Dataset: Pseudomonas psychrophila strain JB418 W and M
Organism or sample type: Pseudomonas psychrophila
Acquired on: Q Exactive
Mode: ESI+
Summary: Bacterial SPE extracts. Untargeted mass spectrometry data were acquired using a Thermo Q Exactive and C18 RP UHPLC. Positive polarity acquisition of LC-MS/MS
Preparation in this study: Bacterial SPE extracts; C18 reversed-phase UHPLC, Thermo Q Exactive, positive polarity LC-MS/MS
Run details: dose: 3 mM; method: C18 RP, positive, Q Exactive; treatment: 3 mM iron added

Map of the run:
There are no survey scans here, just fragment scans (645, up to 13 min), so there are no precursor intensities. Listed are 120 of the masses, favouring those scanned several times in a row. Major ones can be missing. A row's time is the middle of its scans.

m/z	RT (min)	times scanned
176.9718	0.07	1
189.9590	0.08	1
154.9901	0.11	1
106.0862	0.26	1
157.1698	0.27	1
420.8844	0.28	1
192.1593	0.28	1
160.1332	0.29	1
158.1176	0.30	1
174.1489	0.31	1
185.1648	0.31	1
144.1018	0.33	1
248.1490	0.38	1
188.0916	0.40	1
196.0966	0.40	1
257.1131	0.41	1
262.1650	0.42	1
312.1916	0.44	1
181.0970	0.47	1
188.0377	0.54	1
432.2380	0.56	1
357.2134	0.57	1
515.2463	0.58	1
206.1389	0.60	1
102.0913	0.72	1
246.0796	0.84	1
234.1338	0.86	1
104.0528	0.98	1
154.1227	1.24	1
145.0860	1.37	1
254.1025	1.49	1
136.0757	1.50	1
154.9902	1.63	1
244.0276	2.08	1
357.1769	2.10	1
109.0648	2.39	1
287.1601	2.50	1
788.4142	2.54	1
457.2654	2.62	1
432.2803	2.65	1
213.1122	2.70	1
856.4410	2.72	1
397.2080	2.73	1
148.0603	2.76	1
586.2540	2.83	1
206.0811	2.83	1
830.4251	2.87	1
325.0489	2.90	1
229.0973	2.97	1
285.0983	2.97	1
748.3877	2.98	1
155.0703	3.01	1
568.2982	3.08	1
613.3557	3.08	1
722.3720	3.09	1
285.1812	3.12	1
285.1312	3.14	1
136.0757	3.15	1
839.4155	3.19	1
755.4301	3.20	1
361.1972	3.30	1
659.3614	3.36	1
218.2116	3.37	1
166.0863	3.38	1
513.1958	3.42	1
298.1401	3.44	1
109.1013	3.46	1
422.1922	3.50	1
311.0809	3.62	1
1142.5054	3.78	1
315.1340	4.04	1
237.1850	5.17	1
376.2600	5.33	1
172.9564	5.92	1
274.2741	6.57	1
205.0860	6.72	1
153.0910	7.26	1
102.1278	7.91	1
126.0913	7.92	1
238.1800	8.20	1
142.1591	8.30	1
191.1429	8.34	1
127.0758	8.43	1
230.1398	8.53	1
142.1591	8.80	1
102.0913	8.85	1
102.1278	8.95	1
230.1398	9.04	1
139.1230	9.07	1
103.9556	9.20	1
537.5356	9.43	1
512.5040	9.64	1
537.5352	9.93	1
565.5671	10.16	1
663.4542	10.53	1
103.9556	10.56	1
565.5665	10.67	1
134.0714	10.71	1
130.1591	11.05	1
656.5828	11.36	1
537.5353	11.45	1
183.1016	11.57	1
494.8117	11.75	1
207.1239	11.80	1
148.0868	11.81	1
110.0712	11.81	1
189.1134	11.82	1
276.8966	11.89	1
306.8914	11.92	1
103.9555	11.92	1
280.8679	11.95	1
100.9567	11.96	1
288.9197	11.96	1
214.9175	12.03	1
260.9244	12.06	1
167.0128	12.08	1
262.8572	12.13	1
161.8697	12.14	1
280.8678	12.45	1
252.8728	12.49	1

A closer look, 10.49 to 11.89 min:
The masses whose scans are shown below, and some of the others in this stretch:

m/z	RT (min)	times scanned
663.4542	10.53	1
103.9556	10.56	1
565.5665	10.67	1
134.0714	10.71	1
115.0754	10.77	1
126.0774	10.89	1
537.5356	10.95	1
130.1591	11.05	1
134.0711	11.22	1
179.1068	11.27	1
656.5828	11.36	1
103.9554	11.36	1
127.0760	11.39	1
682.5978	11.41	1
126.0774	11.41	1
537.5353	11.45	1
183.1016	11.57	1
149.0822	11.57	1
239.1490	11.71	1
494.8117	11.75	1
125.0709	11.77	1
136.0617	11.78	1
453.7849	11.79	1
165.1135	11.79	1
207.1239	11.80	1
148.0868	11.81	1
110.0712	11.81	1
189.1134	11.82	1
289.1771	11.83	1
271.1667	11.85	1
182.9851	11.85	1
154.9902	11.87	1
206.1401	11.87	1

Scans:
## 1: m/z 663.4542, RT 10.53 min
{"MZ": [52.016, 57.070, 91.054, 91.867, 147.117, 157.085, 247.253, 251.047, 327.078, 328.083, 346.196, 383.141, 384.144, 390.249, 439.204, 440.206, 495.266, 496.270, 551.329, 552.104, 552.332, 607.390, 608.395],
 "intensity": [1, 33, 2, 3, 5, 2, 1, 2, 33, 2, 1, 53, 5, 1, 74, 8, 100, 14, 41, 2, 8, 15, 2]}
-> [M+H]+ of C42H63O4P, probably Tris(2,4-di-tert-butylphenyl)phosphate, CC(C)(C)c1ccc(OP(=O)(Oc2ccc(C(C)(C)C)cc2C(C)(C)C)Oc2ccc(C(C)(C)C)cc2C(C)(C)C)c(C(C)(C)C)c1. Likely class: Organic phosphoric acids and derivatives.
Candidates for C42H63O4P [M+H]+, with the chance of each:
  Tris(2,4-di-tert-butylphenyl)phosphate, CC(C)(C)c1ccc(OP(=O)(Oc2ccc(C(C)(C)C)cc2C(C)(C)C)Oc2ccc(C(C)(C)C)cc2C(C)(C)C)c(C(C)(C)C)c1 (81%)
  not listed (19%)
Peaks:
  57.070 C4H9+ (*C(C)(C)C)
  147.117 C11H15+
  327.078 C18H16O4P+
  383.141 C22H24O4P+
  439.204 C26H32O4P+
  495.266 C30H40O4P+ loss of C12H24
  551.329 C34H48O4P+ loss of C8H16
  607.390 C38H56O4P+ loss of C4H8

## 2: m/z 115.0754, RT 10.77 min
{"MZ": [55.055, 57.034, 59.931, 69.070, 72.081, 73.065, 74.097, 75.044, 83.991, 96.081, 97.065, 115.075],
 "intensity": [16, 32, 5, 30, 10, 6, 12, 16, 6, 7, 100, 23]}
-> C6H11O2+; most likely C6H10O2 as [M+H]+. No structure assigned.
Candidates for C6H10O2 [M+H]+, with the chance of each:
  Hexane-2,5-dione, CC(=O)CCC(C)=O (19%)
  4-hydroxyhex-4-en-2-one, CC=C(O)CC(C)=O (8%)
  1-prop-1-en-2-yloxypropan-2-one, C=C(C)OCC(C)=O (4%)
  not listed (69%)
Peaks:
  55.055 C4H7+ loss of C2H4O2
  57.034 C3H5O+ loss of C3H6O
  69.070 C5H9+ loss of CH2O2
  73.065 C4H9O+ loss of C2H2O
  75.044 C3H7O2+ loss of C3H4
  97.065 C6H9O+ loss of H2O
  115.075 C6H11O2+ (precursor)

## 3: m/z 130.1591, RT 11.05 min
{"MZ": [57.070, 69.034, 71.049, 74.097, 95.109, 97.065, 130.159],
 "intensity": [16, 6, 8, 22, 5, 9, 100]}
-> Ion formula C8H20N+; adduct and structure open. Likely class: Organonitrogen compounds.
Peaks:
  57.070 C4H9+ loss of C4H11N
  74.097 C4H12N+ loss of C4H8
  130.159 C8H20N+ (precursor)

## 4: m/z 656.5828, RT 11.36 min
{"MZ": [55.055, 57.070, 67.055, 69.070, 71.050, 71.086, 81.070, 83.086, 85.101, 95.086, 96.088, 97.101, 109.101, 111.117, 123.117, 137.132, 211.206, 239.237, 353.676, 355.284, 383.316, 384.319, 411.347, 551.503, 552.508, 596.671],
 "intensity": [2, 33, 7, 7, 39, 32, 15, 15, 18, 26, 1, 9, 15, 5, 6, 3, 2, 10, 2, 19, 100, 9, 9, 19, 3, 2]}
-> C39H78NO6+; most likely C39H74O6 as [M+NH4]+. No structure assigned. Likely class: Glycerolipids.
Peaks:
  57.070 C4H9+
  67.055 C5H7+
  69.070 C5H9+
  71.050 C4H7O+
  71.086 C5H11+
  81.070 C6H9+
  83.086 C6H11+
  85.101 C6H13+
  95.086 C7H11+
  97.101 C7H13+
  109.101 C8H13+
  111.117 C8H15+
  123.117 C9H15+
  239.237 C16H31O+
  355.284 C21H39O4+
  383.316 C23H43O4+
  411.347 C25H47O4+
  551.503 C35H67O4+ loss of C4H11NO2

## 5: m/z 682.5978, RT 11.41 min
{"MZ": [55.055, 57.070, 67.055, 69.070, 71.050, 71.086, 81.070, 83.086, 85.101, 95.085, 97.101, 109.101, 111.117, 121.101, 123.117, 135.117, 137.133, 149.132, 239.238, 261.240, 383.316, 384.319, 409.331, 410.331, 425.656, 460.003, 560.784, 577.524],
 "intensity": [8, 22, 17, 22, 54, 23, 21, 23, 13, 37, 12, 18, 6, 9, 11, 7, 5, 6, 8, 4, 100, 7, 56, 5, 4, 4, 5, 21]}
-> Ion formula C41H80NO6+; adduct and structure open. Likely class: Glycerolipids.
Peaks:
  55.055 C4H7+
  57.070 C4H9+
  67.055 C5H7+
  69.070 C5H9+
  71.050 C4H7O+
  71.086 C5H11+
  81.070 C6H9+
  83.086 C6H11+
  85.101 C6H13+
  95.085 C7H11+
  97.101 C7H13+
  109.101 C8H13+
  111.117 C8H15+
  121.101 C9H13+
  123.117 C9H15+
  135.117 C10H15+
  137.133 C10H17+
  149.132 C11H17+
  239.238 C16H31O+
  383.316 C23H43O4+
  409.331 C25H45O4+
  577.524 C40H67NO+•

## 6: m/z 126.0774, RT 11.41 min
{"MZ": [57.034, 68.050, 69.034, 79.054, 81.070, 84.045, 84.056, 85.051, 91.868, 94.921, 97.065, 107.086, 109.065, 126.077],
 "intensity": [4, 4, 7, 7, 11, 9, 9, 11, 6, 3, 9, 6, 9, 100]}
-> Ion formula C4H8N5+; adduct and structure open.

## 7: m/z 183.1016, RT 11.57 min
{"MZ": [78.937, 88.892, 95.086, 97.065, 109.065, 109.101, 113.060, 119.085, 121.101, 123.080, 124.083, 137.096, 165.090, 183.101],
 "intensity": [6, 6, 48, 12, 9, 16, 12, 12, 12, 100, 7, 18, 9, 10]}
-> C10H15O3+; most likely C10H14O3 as [M+H]+. No structure assigned.
Peaks:
  95.086 C7H11+ loss of C3H4O3
  97.065 C6H9O+ loss of C4H6O2
  109.065 C7H9O+ loss of C3H6O2
  109.101 C8H13+ loss of C2H2O3
  113.060 C6H9O2+ loss of C4H6O
  119.085 C9H11+ loss of CH2O2 + H2O
  121.101 C9H13+ loss of CH2O3
  123.080 C8H11O+ loss of C2H4O2
  137.096 C9H13O+ loss of CH2O2
  165.090 C10H13O2+ loss of H2O
  183.101 C10H15O3+ (precursor)

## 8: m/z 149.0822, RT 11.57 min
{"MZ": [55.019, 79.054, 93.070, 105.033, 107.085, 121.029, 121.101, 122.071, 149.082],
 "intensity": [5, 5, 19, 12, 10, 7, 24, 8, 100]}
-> Ion formula probably C7H9N4+. This scan alone may not settle the call.

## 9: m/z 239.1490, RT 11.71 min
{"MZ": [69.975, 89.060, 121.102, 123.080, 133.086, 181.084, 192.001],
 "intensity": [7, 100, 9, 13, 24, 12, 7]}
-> [M+H]+ of C10H22O6, probably pentaethylene glycol, OCCOCCOCCOCCOCCO.
Candidates for C10H22O6 [M+H]+, with the chance of each:
  pentaethylene glycol, OCCOCCOCCOCCOCCO (85%)
  not listed (15%)
Peaks:
  89.060 C4H9O2+ (*CCOCCO)
  121.102 C9H13+
  123.080 C8H11O+
  133.086 C6H13O3+ (*CCOCCOCCO)

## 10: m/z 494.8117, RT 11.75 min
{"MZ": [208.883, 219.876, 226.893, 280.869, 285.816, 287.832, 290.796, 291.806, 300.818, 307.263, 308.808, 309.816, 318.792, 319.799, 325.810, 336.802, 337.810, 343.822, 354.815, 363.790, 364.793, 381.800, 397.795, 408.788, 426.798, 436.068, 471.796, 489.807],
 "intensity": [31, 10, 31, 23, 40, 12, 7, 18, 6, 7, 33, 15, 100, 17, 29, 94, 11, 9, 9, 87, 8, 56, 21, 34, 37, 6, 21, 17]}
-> Reads as inorganic or metal-containing ion.

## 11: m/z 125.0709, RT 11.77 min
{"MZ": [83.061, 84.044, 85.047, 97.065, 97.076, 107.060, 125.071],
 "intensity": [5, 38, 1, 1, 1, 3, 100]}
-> Ion formula C6H9N2O+; adduct and structure open.
Peaks:
  83.061 C4H7N2+ loss of C2H2O
  84.044 C4H6NO+ loss of C2H3N
  107.060 C6H7N2+ loss of H2O
  125.071 C6H9N2O+ (precursor)

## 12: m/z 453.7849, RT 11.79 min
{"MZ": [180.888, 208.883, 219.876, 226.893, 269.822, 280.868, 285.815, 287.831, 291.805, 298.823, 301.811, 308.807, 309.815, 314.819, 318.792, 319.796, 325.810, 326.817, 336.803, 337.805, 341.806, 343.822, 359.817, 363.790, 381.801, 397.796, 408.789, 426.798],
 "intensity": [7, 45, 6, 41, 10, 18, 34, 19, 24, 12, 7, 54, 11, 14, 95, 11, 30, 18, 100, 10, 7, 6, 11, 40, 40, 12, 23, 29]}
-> Reads as inorganic or metal-containing ion.

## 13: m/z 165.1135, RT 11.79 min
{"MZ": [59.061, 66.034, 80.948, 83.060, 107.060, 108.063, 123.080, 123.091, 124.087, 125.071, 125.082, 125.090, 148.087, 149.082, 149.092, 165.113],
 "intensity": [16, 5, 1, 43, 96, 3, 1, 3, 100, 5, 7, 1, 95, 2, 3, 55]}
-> Ion formula C8H13N4+; adduct and structure open.
Peaks:
  59.061 C2H7N2+ loss of C6H6N2
  66.034 C4H4N+ loss of C4H9N3
  83.060 C4H7N2+ loss of C4H6N2
  107.060 C6H7N2+ loss of C2H6N2
  124.087 C6H10N3+ loss of C2H3N
  125.082 C5H9N4+ loss of C3H4
  148.087 C8H10N3+ loss of NH3
  165.113 C8H13N4+ (precursor)

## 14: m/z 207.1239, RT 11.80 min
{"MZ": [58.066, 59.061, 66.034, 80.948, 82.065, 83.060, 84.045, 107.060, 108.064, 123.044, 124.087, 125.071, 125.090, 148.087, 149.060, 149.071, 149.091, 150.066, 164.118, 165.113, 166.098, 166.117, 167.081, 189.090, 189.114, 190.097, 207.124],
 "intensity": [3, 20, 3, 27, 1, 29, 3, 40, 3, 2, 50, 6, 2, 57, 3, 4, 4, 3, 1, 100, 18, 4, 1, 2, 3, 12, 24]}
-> C10H15N4O+; most likely C10H14N4O as [M+H]+. No structure assigned.
Peaks:
  59.061 C2H7N2+ loss of C8H8N2O
  83.060 C4H7N2+ loss of C6H8N2O
  107.060 C6H7N2+ loss of C4H8N2O
  124.087 C6H10N3+ loss of C4H5NO
  125.071 C6H9N2O+ loss of C4H6N2
  148.087 C8H10N3+ loss of C2H5NO
  165.113 C8H13N4+ loss of C2H2O
  166.098 C8H12N3O+ loss of C2H3N
  190.097 C10H12N3O+ loss of NH3
  207.124 C10H15N4O+ (precursor)

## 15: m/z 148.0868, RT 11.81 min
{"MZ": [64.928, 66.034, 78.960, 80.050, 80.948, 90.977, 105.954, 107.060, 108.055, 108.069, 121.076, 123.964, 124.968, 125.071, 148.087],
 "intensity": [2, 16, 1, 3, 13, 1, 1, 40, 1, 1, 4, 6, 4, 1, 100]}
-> Ion formula C8H10N3+; adduct and structure open.
Peaks:
  66.034 C4H4N+ loss of C4H6N2
  80.050 C5H6N+ loss of C3H4N2
  107.060 C6H7N2+ loss of C2H3N
  121.076 C7H9N2+ loss of HCN
  148.087 C8H10N3+ (precursor)

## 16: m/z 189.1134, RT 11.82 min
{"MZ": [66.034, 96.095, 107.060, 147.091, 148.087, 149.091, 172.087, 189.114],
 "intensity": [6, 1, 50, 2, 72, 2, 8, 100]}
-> Appears at about the same time as scan 14, and the two masses fit one molecule, C10H14N4O, as [M+H]+ there and [M+H-H2O]+ here. The ion is then C10H13N4+.
Peaks:
  66.034 C4H4N+ loss of C6H9N3
  107.060 C6H7N2+ loss of C4H6N2
  148.087 C8H10N3+ loss of C2H3N
  172.087 C10H10N3+ loss of NH3
  189.114 C10H13N4+ (precursor)

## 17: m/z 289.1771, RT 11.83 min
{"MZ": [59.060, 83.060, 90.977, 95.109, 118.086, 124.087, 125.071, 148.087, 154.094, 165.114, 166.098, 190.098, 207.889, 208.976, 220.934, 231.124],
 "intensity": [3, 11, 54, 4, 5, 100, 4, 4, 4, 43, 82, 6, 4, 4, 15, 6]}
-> C14H21N6O+; most likely C14H20N6O as [M+H]+. No structure assigned. This scan alone may not settle the call.
Peaks:
  83.060 C4H7N2+
  124.087 C6H10N3+ loss of C8H11N3O
  125.071 C6H9N2O+ loss of C8H12N4
  165.114 C8H13N4+ loss of C6H8N2O
  166.098 C8H12N3O+ loss of C6H9N3
  190.098 C10H12N3O+ loss of C4H9N3
  231.124 C12H15N4O+ loss of C2H6N2

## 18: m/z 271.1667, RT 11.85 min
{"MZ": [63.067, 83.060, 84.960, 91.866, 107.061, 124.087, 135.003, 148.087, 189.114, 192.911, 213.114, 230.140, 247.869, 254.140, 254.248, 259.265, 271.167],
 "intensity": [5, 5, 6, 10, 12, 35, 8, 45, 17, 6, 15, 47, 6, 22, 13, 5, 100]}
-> Ion formula probably C14H19N6+.
Peaks:
  83.060 C4H7N2+ loss of C10H12N4
  107.061 C6H7N2+ loss of C8H12N4
  124.087 C6H10N3+ loss of C8H9N3
  148.087 C8H10N3+ loss of C6H9N3
  189.114 C10H13N4+ loss of C4H6N2
  213.114 C12H13N4+ loss of C2H6N2
  230.140 C12H16N5+ loss of C2H3N
  254.140 C14H16N5+ loss of NH3
  271.167 C14H19N6+ (precursor)

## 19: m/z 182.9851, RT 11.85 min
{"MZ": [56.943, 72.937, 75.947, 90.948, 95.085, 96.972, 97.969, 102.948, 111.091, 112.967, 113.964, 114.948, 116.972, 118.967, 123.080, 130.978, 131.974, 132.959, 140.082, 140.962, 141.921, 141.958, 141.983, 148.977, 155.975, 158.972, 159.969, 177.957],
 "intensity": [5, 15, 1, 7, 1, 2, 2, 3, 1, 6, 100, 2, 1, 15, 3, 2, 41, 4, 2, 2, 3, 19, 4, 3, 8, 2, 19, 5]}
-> Reads as inorganic or metal-containing ion.

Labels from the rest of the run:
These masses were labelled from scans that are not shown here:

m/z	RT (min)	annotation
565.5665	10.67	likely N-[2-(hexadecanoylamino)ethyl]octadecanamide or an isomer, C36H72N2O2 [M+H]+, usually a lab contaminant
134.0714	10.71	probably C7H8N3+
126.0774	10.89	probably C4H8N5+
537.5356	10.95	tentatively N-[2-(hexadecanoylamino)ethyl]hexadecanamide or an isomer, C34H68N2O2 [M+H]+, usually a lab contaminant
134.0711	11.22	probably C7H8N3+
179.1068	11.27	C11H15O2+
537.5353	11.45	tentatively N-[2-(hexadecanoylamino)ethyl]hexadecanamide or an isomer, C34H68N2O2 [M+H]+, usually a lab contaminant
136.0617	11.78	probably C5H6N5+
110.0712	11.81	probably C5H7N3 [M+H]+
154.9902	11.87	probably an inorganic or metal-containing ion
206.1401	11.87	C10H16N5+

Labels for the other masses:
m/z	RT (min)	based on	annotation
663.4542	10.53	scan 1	likely Tris(2,4-di-tert-butylphenyl)phosphate, C42H63O4P [M+H]+, usually a lab contaminant
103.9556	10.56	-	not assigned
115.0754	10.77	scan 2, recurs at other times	probably C6H10O2 [M+H]+ (perhaps background, or a peak's tail)
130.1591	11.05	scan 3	C8H20N+
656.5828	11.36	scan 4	probably C39H74O6 [M+NH4]+
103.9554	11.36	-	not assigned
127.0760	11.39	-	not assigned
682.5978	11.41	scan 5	C41H80NO6+
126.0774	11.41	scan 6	probably C4H8N5+
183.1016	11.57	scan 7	probably C10H14O3 [M+H]+
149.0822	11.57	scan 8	tentatively C7H9N4+
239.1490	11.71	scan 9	likely pentaethylene glycol, C10H22O6 [M+H]+, usually a lab contaminant
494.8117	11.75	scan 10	probably an inorganic or metal-containing ion
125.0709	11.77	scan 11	C6H9N2O+
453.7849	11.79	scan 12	probably an inorganic or metal-containing ion
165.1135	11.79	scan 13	C8H13N4+
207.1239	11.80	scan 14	probably C10H14N4O [M+H]+
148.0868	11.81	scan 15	C8H10N3+
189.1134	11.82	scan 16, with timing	probably [M+H-H2O]+ of the molecule that gives 207.1239 (C10H14N4O)
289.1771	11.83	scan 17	probably C14H20N6O [M+H]+
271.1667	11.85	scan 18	tentatively C14H19N6+
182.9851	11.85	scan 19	probably an inorganic or metal-containing ion

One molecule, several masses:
- At 11.80 min, 2 masses probably come from one molecule, C10H14N4O: 207.1239 [M+H]+ and 189.1134 [M+H-H2O]+.